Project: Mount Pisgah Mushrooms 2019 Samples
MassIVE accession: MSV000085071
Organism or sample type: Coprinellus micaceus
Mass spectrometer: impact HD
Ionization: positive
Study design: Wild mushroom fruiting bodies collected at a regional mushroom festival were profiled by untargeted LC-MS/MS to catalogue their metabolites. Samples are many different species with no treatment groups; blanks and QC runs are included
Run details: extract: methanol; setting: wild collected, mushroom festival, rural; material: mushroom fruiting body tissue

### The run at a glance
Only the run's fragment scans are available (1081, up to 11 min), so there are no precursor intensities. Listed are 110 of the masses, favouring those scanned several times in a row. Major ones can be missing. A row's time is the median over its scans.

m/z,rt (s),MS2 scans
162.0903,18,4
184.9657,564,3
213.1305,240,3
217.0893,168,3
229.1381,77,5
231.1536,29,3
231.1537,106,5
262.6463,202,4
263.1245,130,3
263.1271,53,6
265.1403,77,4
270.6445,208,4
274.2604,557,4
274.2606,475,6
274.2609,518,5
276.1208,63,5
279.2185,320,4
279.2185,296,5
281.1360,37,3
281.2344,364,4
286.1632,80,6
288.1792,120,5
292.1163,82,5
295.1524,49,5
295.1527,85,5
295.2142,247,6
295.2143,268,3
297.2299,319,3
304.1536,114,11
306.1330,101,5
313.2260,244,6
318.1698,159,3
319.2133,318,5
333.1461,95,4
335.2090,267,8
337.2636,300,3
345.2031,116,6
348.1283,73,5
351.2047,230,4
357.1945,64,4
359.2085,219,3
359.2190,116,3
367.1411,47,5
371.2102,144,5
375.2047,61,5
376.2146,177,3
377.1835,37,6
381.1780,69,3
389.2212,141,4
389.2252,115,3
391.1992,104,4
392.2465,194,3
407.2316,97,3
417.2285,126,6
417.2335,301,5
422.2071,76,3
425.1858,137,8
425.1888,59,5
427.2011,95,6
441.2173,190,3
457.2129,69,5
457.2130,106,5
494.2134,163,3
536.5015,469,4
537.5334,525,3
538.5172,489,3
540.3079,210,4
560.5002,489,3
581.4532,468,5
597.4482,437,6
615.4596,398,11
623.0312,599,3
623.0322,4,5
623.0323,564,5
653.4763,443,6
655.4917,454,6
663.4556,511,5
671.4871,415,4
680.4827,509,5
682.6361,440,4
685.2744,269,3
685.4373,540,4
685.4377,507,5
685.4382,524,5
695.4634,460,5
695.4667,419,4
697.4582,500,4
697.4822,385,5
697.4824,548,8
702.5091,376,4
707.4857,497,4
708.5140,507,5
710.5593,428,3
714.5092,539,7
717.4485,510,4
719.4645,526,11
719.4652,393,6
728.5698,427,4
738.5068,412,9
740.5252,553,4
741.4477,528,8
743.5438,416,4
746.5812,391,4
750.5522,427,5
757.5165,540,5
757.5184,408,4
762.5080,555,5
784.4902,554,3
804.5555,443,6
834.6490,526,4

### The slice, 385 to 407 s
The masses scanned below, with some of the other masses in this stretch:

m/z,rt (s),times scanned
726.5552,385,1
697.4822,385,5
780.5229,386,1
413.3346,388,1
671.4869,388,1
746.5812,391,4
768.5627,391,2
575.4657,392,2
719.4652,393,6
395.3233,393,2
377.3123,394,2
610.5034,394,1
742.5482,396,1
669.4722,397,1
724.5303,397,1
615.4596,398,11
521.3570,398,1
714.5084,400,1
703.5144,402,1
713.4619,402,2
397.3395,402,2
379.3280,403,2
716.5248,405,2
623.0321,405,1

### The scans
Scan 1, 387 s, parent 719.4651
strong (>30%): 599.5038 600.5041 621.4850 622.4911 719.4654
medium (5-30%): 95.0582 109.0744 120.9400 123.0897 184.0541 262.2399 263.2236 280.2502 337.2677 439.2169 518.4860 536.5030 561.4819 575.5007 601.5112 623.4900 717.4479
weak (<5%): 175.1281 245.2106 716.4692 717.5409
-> Tentative composition C39H69NaO8P+. (p = 0.51).
Peak formulas, by exact mass: m/z 245.2106 C14H29O3+; m/z 599.5038 C37H68NaO4+ (loss of C2HO4P); m/z 621.4850 C39H66NaO4+ (loss of H3PO4); m/z 719.4654 C39H69NaO8P+ precursor

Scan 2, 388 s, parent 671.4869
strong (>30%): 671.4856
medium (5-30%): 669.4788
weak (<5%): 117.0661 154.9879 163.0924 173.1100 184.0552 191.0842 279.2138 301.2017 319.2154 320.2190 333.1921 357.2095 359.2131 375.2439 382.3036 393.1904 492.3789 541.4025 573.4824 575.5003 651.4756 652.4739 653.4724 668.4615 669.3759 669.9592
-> Mass differences fit H2O to 653.4724. Small ions: 117.0661 C4H9N2O2+. No formula scored well. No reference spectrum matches.

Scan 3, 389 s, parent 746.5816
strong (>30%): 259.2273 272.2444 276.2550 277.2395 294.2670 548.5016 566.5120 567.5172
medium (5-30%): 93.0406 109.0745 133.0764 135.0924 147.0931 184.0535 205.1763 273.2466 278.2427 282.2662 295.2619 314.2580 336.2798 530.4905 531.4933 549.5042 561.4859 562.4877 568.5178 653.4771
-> A weak lead: HexCer 35:1;O4, C41H79NO10, [M+H]+. (p = 0.51).
Peak formulas, by exact mass: m/z 259.2273 C15H31O3+; m/z 277.2395 C18H31NO+•; m/z 295.2619 C19H35O2+; m/z 548.5016 C35H66NO3+ (loss of C6H14O7); m/z 566.5120 C35H68NO4+ (loss of C6H12O6)

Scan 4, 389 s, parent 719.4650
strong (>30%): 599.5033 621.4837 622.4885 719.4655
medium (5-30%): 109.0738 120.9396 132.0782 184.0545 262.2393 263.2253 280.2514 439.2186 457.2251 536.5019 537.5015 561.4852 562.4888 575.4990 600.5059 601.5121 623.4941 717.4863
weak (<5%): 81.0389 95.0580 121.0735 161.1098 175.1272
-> Tentative composition C39H69NaO8P+. (p = 0.51).
Peak formulas, by exact mass: m/z 599.5033 C37H68NaO4+ (loss of C2HO4P); m/z 621.4837 C39H66NaO4+ (loss of H3PO4); m/z 719.4655 C39H69NaO8P+ precursor

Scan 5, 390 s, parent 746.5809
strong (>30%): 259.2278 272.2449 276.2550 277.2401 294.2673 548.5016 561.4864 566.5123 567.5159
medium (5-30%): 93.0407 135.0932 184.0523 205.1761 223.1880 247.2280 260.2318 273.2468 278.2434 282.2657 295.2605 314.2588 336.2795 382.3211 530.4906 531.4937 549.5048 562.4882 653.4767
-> A weak lead: HexCer 35:1;O4, C41H79NO10, [M+H]+. (p = 0.51).
Peak formulas, by exact mass: m/z 184.0523 C12H8O2+•; m/z 247.2280 C14H31O3+; m/z 259.2278 C15H31O3+; m/z 277.2401 C18H31NO+•; m/z 336.2795 C25H36+•; m/z 548.5016 C35H66NO3+ (loss of C6H14O7); m/z 566.5123 C35H68NO4+ (loss of C6H12O6)

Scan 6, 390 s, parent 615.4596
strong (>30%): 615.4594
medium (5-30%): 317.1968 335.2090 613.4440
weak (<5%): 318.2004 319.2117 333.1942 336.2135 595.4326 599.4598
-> Candidate ion formulas, none certain: C33H63N2O8+ 0.26. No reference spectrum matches.

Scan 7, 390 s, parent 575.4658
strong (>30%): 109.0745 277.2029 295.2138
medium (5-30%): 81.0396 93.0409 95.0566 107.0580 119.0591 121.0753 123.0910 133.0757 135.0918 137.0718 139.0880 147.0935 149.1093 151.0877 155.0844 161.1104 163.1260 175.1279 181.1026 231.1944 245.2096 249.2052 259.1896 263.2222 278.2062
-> Small ions: 135.0918 C8H11N2+, 133.0757 C8H9N2+, 123.0910 C7H11N2+, 121.0753 C7H9N2+. No formula scored well. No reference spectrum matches.

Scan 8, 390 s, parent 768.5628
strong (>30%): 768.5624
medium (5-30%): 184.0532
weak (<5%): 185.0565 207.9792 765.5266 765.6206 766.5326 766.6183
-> Elutes with scan 3, and the two masses fit one molecule, C41H79NO10, as [M+H]+ there and [M+Na]+ here. Without that clue: Tentative composition C43H78NO10+. This scan alone may not settle the call.

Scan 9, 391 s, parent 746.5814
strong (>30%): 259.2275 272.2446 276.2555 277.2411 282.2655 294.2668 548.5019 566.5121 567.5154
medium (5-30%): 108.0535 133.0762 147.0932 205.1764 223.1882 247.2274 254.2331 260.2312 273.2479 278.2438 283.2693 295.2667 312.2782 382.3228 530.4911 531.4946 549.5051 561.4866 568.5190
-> A weak lead: HexCer 35:1;O4, C41H79NO10, [M+H]+. (p = 0.51).
Peak formulas, by exact mass: m/z 247.2274 C14H31O3+; m/z 259.2275 C15H31O3+; m/z 277.2411 C18H31NO+•; m/z 382.3228 C27H42O+•; m/z 548.5019 C35H66NO3+ (loss of C6H14O7); m/z 566.5121 C35H68NO4+ (loss of C6H12O6)

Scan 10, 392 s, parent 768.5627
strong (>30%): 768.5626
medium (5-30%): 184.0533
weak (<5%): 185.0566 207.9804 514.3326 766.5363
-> Comes out with scan 3, and together they fit one molecule, C41H79NO10, as [M+H]+ there and [M+Na]+ here. From this scan alone: Tentative composition C43H78NO10+. This scan alone may not settle the call.

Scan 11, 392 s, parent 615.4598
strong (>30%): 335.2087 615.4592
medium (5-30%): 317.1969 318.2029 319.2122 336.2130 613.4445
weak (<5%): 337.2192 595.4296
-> Candidate ion formulas, none certain: C33H63N2O8+ 0.26. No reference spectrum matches.

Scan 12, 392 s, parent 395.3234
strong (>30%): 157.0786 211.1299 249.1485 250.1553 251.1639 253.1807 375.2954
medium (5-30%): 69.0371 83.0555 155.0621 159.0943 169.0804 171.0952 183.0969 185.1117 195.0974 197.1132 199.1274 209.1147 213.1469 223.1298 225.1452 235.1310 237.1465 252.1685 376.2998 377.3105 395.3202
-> Mass differences fit H2O to 377.3105. No formula scored well. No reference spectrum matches.

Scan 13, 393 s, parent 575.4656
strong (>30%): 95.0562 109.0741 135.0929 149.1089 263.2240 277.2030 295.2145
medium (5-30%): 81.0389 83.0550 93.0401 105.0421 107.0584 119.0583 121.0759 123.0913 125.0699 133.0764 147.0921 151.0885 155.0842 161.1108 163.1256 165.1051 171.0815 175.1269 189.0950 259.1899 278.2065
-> Small ions: 147.0921 C9H11N2+, 133.0764 C8H9N2+, 123.0913 C7H11N2+, 121.0759 C7H9N2+. No formula scored well. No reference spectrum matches.

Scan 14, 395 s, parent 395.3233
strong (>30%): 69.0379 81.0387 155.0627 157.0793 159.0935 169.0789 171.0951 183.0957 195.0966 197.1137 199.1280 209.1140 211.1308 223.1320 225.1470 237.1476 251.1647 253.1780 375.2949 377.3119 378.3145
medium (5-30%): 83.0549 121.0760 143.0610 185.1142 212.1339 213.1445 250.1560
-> Mass differences fit H2O to 377.3119. Small ions: 121.0760 C7H9N2+. No formula scored well. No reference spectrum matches.

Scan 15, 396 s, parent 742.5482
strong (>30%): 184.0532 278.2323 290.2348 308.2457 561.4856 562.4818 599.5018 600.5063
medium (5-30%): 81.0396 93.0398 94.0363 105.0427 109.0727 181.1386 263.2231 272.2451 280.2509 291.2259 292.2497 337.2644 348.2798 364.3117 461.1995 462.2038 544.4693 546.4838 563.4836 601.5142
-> Mass differences fit C6H12O6 to 562.4818. No formula scored well. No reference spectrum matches.

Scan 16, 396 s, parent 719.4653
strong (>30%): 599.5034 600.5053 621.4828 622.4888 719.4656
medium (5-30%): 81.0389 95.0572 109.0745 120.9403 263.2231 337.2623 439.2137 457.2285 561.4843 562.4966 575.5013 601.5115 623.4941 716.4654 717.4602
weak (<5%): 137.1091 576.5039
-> Tentative composition C39H69NaO8P+. (p = 0.51).
Peak formulas, by exact mass: m/z 263.2231 C14H31O4+; m/z 561.4843 C34H66NaO4+ (loss of C5H3O4P); m/z 599.5034 C37H68NaO4+ (loss of C2HO4P); m/z 621.4828 C39H66NaO4+ (loss of H3PO4)

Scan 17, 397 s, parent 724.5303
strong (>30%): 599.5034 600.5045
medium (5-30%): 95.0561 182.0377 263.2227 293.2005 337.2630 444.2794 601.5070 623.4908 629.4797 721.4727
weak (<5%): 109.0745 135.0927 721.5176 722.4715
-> Tentative composition C41H75NO7P+. (p = 0.78).
Peak formulas, by exact mass: m/z 263.2227 C14H31O4+; m/z 599.5034 C39H67O4+ (loss of C2H8NO3P)

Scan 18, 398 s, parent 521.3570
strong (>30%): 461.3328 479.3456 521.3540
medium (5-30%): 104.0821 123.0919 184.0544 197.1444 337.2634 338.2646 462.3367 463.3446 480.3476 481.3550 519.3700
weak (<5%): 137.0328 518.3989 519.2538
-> Tentative composition C27H50N2NaO6+. (p = 0.58).
Peak formulas, by exact mass: m/z 123.0919 C7H11N2+; m/z 137.0328 C4H6N2NaO2+; m/z 461.3328 C25H46N2NaO4+ (loss of C2H4O2); m/z 479.3456 C25H48N2NaO5+ (loss of C2H2O); m/z 521.3540 C27H50N2NaO6+ precursor

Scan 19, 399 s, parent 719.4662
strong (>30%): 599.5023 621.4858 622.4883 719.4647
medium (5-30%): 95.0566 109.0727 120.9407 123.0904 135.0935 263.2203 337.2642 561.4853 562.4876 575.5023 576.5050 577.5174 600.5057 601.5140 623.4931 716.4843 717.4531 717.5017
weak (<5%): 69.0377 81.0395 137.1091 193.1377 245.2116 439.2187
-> Tentative composition C39H69NaO8P+. (p = 0.51).
Peak formulas, by exact mass: m/z 245.2116 C14H29O3+; m/z 263.2203 C14H31O4+; m/z 577.5174 C37H69O4+ (loss of C2NaO4P); m/z 599.5023 C37H68NaO4+ (loss of C2HO4P); m/z 621.4858 C39H66NaO4+ (loss of H3PO4); m/z 719.4647 C39H69NaO8P+ precursor

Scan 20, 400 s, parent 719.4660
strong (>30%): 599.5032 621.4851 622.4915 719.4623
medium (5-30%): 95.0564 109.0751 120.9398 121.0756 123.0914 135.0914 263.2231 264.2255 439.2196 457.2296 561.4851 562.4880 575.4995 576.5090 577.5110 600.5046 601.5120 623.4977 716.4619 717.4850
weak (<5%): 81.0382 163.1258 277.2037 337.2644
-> Tentative composition C39H69NaO8P+. (p = 0.51).
Peak formulas, by exact mass: m/z 263.2231 C14H31O4+; m/z 439.2196 C21H37NaO6P+; m/z 599.5032 C37H68NaO4+ (loss of C2HO4P); m/z 621.4851 C39H66NaO4+ (loss of H3PO4); m/z 622.4915 C39H67NaO4+•; m/z 719.4623 C39H69NaO8P+ precursor

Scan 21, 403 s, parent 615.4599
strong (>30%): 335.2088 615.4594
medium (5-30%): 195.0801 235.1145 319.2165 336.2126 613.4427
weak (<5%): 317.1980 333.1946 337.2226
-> Candidate ion formulas, none certain: C33H63N2O8+ 0.26. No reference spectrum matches.

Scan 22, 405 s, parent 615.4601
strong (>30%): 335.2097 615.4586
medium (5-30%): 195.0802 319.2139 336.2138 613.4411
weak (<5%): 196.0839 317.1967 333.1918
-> Candidate ion formulas, none certain: C33H63N2O8+ 0.19. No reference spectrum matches.

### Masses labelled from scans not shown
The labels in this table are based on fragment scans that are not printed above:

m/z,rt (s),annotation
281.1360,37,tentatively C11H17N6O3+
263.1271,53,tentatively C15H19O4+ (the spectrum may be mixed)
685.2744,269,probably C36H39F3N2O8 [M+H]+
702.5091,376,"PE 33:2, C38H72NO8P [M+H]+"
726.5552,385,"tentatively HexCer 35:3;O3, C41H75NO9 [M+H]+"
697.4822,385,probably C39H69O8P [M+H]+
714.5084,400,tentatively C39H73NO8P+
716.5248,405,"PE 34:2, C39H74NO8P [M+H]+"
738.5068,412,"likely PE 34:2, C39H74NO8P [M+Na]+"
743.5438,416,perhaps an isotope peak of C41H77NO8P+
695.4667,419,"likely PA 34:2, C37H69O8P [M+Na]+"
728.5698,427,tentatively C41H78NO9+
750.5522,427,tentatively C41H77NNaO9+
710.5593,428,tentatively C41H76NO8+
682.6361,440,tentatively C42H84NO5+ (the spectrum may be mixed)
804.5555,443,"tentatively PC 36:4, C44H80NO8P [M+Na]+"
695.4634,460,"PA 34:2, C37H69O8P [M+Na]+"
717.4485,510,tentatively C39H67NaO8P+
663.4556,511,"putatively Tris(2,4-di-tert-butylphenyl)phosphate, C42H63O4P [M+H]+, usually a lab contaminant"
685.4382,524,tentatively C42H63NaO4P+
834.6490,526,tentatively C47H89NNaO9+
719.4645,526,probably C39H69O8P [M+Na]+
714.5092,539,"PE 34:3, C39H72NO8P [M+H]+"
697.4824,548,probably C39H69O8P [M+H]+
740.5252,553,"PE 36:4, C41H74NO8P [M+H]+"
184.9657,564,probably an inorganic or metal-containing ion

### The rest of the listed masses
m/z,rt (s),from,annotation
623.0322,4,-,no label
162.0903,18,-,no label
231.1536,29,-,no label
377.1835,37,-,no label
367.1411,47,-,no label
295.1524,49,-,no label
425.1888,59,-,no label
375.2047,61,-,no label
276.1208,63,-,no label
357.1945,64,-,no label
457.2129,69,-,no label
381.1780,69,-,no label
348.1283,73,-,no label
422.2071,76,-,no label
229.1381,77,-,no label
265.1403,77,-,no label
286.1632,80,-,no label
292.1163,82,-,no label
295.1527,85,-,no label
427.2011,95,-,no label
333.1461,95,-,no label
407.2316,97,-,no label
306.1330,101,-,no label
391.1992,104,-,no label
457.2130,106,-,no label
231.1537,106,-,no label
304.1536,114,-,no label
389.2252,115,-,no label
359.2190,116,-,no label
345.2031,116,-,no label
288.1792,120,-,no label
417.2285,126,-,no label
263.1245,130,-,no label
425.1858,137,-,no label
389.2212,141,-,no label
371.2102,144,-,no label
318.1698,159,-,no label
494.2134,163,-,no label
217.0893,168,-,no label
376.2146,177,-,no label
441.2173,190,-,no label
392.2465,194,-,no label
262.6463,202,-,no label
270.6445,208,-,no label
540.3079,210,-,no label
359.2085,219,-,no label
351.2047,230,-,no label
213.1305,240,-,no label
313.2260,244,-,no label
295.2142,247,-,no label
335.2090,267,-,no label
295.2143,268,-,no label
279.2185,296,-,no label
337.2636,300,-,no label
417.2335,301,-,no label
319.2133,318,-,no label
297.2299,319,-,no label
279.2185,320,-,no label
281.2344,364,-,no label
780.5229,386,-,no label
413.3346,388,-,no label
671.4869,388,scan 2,no label
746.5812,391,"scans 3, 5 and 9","tentatively HexCer 35:1;O4, C41H79NO10 [M+H]+"
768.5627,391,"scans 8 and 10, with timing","tentatively C43H78NO10+, though it may just be [M+Na]+ of the molecule that gives 746.5812 (tentatively HexCer 35:1;O4)"
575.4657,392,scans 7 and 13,no label
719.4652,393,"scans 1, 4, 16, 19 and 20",tentatively C39H69NaO8P+
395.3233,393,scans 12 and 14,no label
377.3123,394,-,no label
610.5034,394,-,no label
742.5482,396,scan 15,no label
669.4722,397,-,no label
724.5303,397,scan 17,tentatively C41H75NO7P+
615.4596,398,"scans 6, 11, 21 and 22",no label
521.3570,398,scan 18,tentatively C27H50N2NaO6+
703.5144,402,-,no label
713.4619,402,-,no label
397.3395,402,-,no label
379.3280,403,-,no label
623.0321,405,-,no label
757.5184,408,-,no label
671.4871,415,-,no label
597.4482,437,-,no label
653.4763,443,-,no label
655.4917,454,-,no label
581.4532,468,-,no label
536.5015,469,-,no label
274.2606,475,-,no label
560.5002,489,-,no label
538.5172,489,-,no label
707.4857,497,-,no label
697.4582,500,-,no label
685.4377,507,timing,"probably [M+Na]+ of the molecule that gives 663.4556 (putatively Tris(2,4-di-tert-butylphenyl)phosphate), usually a lab contaminant"
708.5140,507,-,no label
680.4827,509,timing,"probably [M+NH4]+ of the molecule that gives 663.4556 (putatively Tris(2,4-di-tert-butylphenyl)phosphate), usually a lab contaminant"
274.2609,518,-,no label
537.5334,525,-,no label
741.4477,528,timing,probably [M+2Na-H]+ of the molecule that gives 719.4645 (C39H69O8P)
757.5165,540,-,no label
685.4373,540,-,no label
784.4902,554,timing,probably [M+2Na-H]+ of the molecule that gives 740.5252 (PE 36:4)
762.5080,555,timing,probably [M+Na]+ of the molecule that gives 740.5252 (PE 36:4)
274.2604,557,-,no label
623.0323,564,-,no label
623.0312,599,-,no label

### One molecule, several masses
- At 511 s, 3 masses probably come from one molecule, putatively Tris(2,4-di-tert-butylphenyl)phosphate (C42H63O4P), usually a lab contaminant: 663.4556 [M+H]+, 685.4377 [M+Na]+ and 680.4827 [M+NH4]+.
- At 526 s, 2 masses probably come from one molecule, C39H69O8P: 719.4645 [M+Na]+ and 741.4477 [M+2Na-H]+.
- At 553 s, 3 masses probably come from one molecule, PE 36:4 (C41H74NO8P): 740.5252 [M+H]+, 762.5080 [M+Na]+ and 784.4902 [M+2Na-H]+.